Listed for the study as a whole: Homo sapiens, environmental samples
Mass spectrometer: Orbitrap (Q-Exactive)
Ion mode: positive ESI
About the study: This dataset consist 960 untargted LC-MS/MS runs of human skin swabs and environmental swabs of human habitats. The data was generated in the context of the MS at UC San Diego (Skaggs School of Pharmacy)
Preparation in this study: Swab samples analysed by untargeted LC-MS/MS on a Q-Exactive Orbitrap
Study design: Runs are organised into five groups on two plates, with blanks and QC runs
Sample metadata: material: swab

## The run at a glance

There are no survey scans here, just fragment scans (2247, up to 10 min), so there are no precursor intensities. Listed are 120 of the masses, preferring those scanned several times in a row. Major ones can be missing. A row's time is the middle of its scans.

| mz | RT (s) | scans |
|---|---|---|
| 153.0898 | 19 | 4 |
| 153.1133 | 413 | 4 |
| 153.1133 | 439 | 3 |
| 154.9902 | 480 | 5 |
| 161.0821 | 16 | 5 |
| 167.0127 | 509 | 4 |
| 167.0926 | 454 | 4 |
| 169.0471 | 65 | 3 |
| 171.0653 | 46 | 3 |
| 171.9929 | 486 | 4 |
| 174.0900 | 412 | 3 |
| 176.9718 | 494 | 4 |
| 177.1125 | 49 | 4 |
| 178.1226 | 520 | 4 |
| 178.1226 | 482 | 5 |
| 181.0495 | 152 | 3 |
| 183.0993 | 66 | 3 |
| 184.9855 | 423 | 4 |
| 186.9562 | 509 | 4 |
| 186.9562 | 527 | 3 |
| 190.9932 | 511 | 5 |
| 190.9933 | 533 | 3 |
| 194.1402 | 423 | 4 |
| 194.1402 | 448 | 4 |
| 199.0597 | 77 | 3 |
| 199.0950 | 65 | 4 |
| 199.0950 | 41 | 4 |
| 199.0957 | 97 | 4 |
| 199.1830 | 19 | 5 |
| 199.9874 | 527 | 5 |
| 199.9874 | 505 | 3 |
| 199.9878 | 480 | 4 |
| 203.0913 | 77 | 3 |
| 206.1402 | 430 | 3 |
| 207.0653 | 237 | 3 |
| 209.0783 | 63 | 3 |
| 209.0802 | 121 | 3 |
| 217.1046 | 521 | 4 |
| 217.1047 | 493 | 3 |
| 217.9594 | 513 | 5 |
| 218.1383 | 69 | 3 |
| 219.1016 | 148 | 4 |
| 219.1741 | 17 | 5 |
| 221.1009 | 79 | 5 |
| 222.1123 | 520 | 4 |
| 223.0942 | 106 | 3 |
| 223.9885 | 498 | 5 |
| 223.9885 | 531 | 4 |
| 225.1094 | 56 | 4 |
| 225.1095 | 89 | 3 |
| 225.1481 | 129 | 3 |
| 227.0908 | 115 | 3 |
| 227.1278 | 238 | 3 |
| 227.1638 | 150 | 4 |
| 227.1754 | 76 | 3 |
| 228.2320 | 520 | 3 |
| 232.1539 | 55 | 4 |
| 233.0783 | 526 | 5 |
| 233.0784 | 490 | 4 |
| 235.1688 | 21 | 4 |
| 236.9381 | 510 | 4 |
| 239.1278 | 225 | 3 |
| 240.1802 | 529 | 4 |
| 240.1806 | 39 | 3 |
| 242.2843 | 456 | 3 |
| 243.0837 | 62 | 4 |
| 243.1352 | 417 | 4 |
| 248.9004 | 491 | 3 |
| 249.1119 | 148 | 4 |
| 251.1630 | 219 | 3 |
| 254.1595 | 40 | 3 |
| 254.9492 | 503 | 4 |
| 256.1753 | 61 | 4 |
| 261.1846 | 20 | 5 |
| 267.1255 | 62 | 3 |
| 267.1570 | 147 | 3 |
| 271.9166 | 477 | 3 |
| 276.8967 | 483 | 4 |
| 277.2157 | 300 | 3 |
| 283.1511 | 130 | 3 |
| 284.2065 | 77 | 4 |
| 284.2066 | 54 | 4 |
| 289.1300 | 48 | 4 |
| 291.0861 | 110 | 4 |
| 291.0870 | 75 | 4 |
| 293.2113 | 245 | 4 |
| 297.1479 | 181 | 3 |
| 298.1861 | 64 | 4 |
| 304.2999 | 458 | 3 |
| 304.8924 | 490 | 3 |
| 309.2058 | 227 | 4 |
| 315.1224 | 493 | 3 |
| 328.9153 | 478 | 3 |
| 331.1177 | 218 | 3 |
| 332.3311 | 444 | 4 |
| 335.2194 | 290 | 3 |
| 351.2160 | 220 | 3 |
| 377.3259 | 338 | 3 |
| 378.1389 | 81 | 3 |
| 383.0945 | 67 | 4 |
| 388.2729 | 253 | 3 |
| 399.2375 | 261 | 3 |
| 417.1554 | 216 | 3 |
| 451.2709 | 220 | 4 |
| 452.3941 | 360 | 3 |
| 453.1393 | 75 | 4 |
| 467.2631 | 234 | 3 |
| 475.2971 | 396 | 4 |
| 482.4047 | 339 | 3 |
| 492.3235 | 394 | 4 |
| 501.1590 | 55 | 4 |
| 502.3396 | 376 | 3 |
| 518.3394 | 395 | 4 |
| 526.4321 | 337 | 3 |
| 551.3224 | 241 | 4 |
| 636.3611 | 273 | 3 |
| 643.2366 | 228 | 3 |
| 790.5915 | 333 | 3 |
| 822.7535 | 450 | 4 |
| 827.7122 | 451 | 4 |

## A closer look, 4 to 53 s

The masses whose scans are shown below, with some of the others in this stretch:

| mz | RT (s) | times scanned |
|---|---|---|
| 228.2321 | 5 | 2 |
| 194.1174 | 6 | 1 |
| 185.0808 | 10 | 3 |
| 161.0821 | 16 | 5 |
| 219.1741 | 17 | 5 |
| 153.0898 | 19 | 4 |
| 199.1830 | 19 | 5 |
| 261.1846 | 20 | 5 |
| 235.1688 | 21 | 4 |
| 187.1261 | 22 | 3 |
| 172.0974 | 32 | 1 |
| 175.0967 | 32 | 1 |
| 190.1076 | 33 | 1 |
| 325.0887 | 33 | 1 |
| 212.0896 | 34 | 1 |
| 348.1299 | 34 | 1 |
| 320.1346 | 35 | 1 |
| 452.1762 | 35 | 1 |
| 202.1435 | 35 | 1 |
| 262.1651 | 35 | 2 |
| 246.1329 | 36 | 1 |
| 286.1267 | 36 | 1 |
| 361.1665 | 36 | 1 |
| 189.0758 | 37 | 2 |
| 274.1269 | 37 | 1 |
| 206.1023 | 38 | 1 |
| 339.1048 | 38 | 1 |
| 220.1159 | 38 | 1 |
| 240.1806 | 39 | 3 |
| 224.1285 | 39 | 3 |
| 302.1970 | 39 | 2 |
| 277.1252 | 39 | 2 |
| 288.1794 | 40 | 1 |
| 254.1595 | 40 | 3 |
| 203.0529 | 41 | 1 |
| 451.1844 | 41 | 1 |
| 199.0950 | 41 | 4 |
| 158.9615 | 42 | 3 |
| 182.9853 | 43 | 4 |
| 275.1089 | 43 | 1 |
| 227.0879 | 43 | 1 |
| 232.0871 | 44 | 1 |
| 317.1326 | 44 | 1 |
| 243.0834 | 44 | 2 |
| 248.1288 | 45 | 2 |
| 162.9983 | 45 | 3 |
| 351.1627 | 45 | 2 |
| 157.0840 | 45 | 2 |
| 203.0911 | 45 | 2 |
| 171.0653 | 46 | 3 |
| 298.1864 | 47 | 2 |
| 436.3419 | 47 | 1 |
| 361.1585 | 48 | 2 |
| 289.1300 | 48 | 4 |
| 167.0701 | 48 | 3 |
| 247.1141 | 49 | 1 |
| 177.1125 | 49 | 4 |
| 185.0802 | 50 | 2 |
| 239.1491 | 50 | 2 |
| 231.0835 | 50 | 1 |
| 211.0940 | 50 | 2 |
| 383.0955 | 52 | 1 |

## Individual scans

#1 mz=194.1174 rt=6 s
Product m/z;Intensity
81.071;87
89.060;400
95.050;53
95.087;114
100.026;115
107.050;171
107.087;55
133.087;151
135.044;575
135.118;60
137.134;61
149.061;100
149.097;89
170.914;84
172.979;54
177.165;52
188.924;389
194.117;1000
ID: Ion formula C11H16NO2+; adduct and structure open.
Peak formulas, by exact mass: 194.117 = precursor | 149.097 = C10H13O+ | 149.061 = C9H9O2+ | 135.118 = C10H15+ | 135.044 = C8H7O2+ | 107.087 = C8H11+ | 95.087 = C7H11+ | 95.050 = C6H7O+ | 81.071 = C6H9+

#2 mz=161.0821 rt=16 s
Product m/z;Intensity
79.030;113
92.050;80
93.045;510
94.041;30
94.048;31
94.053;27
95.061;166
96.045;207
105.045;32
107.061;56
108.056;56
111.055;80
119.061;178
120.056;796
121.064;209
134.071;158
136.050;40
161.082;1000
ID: Ion formula C8H9N4+; adduct and structure open.
Peak formulas, by exact mass: 161.082 = precursor | 134.071 = C7H8N3+ | 121.064 = C6H7N3+• | 120.056 = C6H6N3+ | 119.061 = C7H7N2+ | 108.056 = C5H6N3+ | 107.061 = C6H7N2+ | 105.045 = C6H5N2+ | 95.061 = C5H7N2+ | 93.045 = C5H5N2+ | 92.050 = C6H6N+ | 79.030 = C4H3N2+

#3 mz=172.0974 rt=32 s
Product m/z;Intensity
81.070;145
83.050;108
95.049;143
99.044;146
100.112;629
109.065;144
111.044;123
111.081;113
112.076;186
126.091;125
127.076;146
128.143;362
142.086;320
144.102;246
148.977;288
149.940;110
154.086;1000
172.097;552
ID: C8H14NO3+; most likely C8H13NO3 as [M+H]+. No structure assigned.
Peak formulas, by exact mass: 172.097 = precursor | 154.086 = C8H12NO2+ | 144.102 = C7H14NO2+ | 142.086 = C7H12NO2+ | 127.076 = C7H11O2+ | 126.091 = C7H12NO+ | 112.076 = C6H10NO+ | 111.081 = C7H11O+ | 111.044 = C6H7O2+ | 109.065 = C7H9O+ | 100.112 = C6H14N+ | 99.044 = C5H7O2+ | 95.049 = C6H7O+ | 83.050 = C5H7O+ | 81.070 = C6H9+

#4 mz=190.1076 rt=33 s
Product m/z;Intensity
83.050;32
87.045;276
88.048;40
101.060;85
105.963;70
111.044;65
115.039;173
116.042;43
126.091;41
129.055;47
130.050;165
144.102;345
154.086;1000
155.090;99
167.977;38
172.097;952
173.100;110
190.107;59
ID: Ion formula C8H16NO4+; adduct and structure open.
Peak formulas, by exact mass: 190.107 = precursor | 172.097 = C8H14NO3+ | 154.086 = C8H12NO2+ | 144.102 = C7H14NO2+ | 130.050 = C5H8NO3+ | 129.055 = C6H9O3+ | 126.091 = C7H12NO+ | 115.039 = C5H7O3+ | 111.044 = C6H7O2+ | 101.060 = C5H9O2+ | 87.045 = C4H7O2+

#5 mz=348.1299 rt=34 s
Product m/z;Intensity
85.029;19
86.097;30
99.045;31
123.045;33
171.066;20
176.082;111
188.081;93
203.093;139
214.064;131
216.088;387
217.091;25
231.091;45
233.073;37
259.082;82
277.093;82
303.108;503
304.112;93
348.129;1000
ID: [M+H]+ of C15H17N5O5: Kinetin Riboside, OCC1OC(n2cnc3c(NCc4ccco4)ncnc32)C(O)C1O, or an isomer much like it.
Peak formulas, by exact mass: 348.129 = precursor | 303.108 = C14H15N4O4+ | 277.093 = C12H13N4O4+ | 259.082 = C12H11N4O3+ | 216.088 = C10H10N5O+ | 188.081 = C10H10N3O+ | 176.082 = C9H10N3O+ | 99.045 = C5H7O2+ | 86.097 = C5H12N+
Structure candidates for C15H17N5O5 [M+H]+, most likely first: Kinetin Riboside, OCC1OC(n2cnc3c(NCc4ccco4)ncnc32)C(O)C1O, p=0.48 | CC#Cc1nc(N)c2c(C(N)=O)cn(C3OC(CO)C(O)C3O)c2n1, p=0.06 | other, p=0.46

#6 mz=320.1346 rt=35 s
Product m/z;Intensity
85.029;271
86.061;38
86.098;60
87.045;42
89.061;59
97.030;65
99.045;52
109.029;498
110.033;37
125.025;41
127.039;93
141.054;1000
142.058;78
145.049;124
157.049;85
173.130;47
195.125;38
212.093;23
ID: C13H22NO8+; most likely C13H18O8 as [M+NH4]+. No structure assigned. Likely class: Organooxygen compounds.
Peak formulas, by exact mass: 157.049 = C7H9O4+ | 145.049 = C6H9O4+ | 141.054 = C7H9O3+ | 127.039 = C6H7O3+ | 109.029 = C6H5O2+ | 85.029 = C4H5O2+
Structure candidates for C13H18O8 [M+NH4]+, most likely first: Methoxybenzenediol + O-Hex, COc1cc(O)ccc1OC1OC(CO)C(O)C(O)C1O, p=0.26 | COc1cc(O)cc(OC2OC(CO)C(O)C(O)C2O)c1, p=0.13 | Tachioside, COc1cc(OC2OC(CO)C(O)C(O)C2O)ccc1O, p=0.12 | COc1ccc(O)c(OC2OC(CO)C(O)C(O)C2O)c1, p=0.07 | COc1c(O)cccc1OC1OC(CO)C(O)C(O)C1O, p=0.06 | other, p=0.36

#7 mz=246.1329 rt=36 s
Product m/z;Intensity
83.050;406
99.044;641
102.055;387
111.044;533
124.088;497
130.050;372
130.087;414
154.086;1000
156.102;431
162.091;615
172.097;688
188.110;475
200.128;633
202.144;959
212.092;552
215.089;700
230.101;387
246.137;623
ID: Mass differences fit CO2 to 202.144, CH2O2 to 200.128. Low-mass fragments fit 130.087 C6H12NO2+, 130.050 C5H8NO3+, 111.044 C6H7O2+, 102.055 C4H8NO2+, 99.044 C5H7O2+, 83.050 C5H7O+.

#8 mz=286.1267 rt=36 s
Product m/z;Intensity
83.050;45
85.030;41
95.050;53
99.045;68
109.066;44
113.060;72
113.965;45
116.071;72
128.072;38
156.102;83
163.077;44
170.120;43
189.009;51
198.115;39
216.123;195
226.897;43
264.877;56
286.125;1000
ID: Low-mass fragments fit 128.072 C6H10NO2+, 116.071 C5H10NO2+, 113.060 C6H9O2+, 99.045 C5H7O2+.

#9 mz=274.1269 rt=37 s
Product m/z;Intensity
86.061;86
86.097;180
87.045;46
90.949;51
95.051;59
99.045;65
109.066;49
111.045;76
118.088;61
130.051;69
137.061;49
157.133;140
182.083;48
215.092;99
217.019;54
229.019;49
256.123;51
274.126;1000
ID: Low-mass fragments fit 86.097 C5H12N+, 86.061 C4H8NO+.

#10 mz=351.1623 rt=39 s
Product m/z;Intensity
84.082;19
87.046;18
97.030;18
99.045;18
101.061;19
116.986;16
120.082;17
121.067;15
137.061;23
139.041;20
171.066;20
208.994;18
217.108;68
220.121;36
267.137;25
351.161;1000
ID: Low-mass fragments fit 137.061 C8H9O2+, 99.045 C5H7O2+.

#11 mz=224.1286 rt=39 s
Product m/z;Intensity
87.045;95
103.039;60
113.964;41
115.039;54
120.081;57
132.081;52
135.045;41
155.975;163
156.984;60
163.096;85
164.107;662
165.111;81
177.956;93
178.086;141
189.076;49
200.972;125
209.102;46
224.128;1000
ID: Ion formula probably C12H18NO3+.
Peak formulas, by exact mass: 224.128 = precursor | 178.086 = C10H12NO2+ | 164.107 = C10H14NO+ | 132.081 = C9H10N+ | 120.081 = C8H10N+ | 115.039 = C5H7O3+ | 103.039 = C4H7O3+ | 87.045 = C4H7O2+

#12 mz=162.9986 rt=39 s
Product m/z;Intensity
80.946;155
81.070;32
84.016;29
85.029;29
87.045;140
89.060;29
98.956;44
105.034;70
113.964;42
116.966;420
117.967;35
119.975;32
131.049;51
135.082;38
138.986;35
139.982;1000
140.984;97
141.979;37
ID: Reads as inorganic or metal-containing ion.

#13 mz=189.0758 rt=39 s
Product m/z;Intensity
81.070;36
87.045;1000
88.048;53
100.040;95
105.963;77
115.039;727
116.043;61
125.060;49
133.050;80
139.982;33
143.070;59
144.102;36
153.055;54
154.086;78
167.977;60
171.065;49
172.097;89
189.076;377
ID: Ion formula C8H13O5+; adduct and structure open.
Peak formulas, by exact mass: 189.076 = precursor | 171.065 = C8H11O4+ | 153.055 = C8H9O3+ | 143.070 = C7H11O3+ | 133.050 = C5H9O4+ | 125.060 = C7H9O2+ | 115.039 = C5H7O3+ | 87.045 = C4H7O2+

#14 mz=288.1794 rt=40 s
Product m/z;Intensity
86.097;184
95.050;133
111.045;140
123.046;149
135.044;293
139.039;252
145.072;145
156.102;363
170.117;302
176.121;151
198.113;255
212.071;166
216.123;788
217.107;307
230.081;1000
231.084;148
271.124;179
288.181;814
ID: Low-mass fragments fit 86.097 C5H12N+.

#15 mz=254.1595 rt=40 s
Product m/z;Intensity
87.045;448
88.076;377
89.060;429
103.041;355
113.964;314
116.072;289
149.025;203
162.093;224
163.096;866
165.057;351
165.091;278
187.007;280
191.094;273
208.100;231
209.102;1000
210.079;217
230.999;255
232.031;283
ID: Ion formula C10H24NO6+; adduct and structure open. This scan alone may not settle the call.

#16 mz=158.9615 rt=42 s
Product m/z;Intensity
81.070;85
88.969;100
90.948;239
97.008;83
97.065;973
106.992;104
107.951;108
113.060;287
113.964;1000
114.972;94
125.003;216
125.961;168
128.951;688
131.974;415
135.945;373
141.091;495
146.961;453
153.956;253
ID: Reads as salt cluster ion.

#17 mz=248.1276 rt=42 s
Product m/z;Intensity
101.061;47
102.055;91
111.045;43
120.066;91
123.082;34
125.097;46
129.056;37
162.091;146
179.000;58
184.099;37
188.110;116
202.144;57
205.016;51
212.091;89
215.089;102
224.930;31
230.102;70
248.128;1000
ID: Ion formula probably C14H18NO3+.

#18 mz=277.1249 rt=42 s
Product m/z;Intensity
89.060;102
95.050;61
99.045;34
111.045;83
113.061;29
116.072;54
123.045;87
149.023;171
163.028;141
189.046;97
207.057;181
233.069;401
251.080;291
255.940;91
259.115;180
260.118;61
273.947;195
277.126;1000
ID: Reads as calcium adduct ion (CaC10H25N2O2S+).

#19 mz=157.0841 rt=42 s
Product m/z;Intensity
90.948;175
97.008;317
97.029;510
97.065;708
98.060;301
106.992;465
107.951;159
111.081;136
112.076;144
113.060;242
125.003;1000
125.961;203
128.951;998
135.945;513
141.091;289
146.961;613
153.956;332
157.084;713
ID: Ion formula probably C6H14NaO3+. This spectrum alone may not be enough to confirm it. Some main peaks are unassigned, so the spectrum may be mixed.

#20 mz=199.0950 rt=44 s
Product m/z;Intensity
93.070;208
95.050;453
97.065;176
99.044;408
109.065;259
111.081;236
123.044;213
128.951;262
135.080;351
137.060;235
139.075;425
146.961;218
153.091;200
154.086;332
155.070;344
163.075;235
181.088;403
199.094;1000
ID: Mass differences fit 2 H2O to 163.075, CH2O2 to 153.091, C2H4O2 to 139.075, CH2O2 + H2O to 135.080. Low-mass fragments fit 123.044 C7H7O2+, 111.081 C7H11O+, 109.065 C7H9O+, 99.044 C5H7O2+, 97.065 C6H9O+, 95.050 C6H7O+, 93.070 C7H9+.

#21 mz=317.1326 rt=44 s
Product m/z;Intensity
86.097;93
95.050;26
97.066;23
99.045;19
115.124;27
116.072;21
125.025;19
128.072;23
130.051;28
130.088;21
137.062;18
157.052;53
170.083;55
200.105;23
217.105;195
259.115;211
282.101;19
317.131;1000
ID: Low-mass fragments fit 128.072 C6H10NO2+, 99.045 C5H7O2+, 86.097 C5H12N+.

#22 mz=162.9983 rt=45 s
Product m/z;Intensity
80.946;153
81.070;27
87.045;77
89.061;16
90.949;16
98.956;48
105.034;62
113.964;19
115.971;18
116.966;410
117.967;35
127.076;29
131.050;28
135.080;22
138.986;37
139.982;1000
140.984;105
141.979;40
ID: Reads as inorganic or metal-containing ion.

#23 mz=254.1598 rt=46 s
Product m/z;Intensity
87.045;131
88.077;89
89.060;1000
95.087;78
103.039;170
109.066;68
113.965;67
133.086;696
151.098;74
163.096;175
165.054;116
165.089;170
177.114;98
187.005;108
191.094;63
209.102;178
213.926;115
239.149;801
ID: C10H24NO6+; most likely C10H20O6 as [M+NH4]+. No structure assigned.
Peak formulas, by exact mass: 209.102 = C8H17O6+ | 163.096 = C7H15O4+ | 103.039 = C4H7O3+ | 89.060 = C4H9O2+ | 87.045 = C4H7O2+

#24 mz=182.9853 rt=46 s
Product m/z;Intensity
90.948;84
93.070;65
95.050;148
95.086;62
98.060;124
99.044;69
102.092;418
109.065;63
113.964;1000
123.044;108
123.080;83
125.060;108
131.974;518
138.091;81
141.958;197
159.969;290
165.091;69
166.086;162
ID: Reads as iron adduct ion (FeC5H7N2O2+).

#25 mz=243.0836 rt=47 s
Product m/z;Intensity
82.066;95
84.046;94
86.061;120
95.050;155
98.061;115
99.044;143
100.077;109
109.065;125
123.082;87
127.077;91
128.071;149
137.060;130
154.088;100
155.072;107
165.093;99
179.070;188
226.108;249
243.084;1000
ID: Low-mass fragments fit 99.044 C5H7O2+.

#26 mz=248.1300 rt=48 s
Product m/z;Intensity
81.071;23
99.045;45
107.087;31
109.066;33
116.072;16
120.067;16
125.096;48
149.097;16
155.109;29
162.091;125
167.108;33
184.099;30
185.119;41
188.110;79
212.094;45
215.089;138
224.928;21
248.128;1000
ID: Mass differences fit C2H4O2 to 188.110. Low-mass fragments fit 149.097 C10H13O+, 116.072 C5H10NO2+, 81.071 C6H9+.

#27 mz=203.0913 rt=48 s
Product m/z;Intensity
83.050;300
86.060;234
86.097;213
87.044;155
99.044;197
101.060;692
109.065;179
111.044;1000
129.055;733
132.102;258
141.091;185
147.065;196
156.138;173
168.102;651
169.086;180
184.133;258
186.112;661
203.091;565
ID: Low-mass fragments fit 111.044 C6H7O2+, 109.065 C7H9O+, 101.060 C5H9O2+, 99.044 C5H7O2+, 87.044 C4H7O2+, 86.060 C4H8NO+, 83.050 C5H7O+.

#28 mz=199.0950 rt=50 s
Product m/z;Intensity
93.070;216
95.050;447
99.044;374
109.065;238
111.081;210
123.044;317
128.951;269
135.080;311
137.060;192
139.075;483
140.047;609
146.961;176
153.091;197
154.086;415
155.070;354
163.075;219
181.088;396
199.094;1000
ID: Mass differences fit 2 H2O to 163.075, CH2O2 to 153.091, C2H4O2 to 139.075, CH2O2 + H2O to 135.080. Low-mass fragments fit 123.044 C7H7O2+, 111.081 C7H11O+, 109.065 C7H9O+, 99.044 C5H7O2+, 95.050 C6H7O+, 93.070 C7H9+.

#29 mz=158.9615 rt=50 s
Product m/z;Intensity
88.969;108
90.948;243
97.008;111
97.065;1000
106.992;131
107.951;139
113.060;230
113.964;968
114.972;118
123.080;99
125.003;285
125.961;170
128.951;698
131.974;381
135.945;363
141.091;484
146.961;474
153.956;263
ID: Reads as salt cluster ion.

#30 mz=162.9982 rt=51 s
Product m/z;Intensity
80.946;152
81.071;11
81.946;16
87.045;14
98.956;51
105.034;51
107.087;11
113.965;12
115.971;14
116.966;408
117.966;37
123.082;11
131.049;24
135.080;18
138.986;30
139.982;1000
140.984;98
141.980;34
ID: Reads as inorganic or metal-containing ion.

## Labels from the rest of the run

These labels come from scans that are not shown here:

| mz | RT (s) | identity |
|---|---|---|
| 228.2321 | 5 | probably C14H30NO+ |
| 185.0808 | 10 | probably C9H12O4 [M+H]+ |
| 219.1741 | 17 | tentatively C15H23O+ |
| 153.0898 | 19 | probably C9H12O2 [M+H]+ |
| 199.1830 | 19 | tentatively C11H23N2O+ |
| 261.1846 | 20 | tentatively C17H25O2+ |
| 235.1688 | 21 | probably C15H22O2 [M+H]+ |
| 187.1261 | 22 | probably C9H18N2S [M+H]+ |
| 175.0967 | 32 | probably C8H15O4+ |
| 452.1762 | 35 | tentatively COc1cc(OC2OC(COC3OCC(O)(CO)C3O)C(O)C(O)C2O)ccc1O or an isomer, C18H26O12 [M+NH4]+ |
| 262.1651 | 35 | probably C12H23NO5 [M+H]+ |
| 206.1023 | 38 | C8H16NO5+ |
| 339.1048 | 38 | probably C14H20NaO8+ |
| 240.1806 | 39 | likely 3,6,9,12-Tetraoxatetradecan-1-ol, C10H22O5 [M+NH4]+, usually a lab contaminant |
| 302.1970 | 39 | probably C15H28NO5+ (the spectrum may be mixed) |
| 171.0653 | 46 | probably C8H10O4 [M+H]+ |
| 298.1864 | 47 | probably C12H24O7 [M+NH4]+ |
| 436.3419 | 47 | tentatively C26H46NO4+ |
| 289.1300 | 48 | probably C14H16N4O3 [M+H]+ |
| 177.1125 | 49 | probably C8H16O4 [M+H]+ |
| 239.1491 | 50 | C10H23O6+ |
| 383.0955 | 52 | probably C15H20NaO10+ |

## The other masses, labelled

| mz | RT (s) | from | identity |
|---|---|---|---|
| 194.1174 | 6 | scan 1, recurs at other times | C11H16NO2+ (perhaps background, or a peak's tail) |
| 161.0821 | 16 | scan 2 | C8H9N4+ |
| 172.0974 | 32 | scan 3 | probably C8H13NO3 [M+H]+ |
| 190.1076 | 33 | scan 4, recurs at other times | C8H16NO4+ (perhaps background, or a peak's tail) |
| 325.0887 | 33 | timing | probably [M+Na]+ of the molecule that gives 320.1346 (C13H18O8) |
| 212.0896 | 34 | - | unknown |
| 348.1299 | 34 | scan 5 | Kinetin Riboside or an isomer, C15H17N5O5 [M+H]+ |
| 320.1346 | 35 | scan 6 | probably C13H18O8 [M+NH4]+ |
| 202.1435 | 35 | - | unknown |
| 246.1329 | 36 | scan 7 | unknown |
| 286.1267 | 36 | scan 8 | unknown |
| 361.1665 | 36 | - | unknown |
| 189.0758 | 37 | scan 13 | C8H13O5+ |
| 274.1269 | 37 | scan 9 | unknown |
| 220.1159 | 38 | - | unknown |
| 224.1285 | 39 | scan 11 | tentatively C12H18NO3+ |
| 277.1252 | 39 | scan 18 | probably a calcium adduct ion |
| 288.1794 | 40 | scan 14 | unknown |
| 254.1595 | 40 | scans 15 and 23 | probably C10H20O6 [M+NH4]+ |
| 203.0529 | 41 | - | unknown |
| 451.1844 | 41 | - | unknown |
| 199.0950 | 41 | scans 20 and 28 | unknown |
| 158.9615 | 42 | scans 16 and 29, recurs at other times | probably a salt cluster ion (perhaps background, or a peak's tail) |
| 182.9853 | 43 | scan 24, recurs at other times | probably an iron adduct ion (perhaps background, or a peak's tail) |
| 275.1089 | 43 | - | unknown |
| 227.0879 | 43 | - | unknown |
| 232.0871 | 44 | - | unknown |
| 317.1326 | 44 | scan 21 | unknown |
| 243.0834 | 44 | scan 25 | unknown |
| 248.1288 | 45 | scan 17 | tentatively C14H18NO3+ |
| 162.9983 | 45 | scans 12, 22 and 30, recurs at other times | probably an inorganic or metal-containing ion (perhaps background, or a peak's tail) |
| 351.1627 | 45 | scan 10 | unknown |
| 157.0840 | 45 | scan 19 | tentatively C6H14NaO3+ (the spectrum may be mixed) |
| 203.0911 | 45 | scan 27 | unknown |
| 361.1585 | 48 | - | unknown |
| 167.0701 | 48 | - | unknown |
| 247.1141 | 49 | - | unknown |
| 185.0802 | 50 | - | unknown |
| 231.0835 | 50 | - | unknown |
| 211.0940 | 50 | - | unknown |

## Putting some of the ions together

- At 35 s, 2 masses probably come from one molecule, C13H18O8: 320.1346 [M+NH4]+ and 325.0887 [M+Na]+.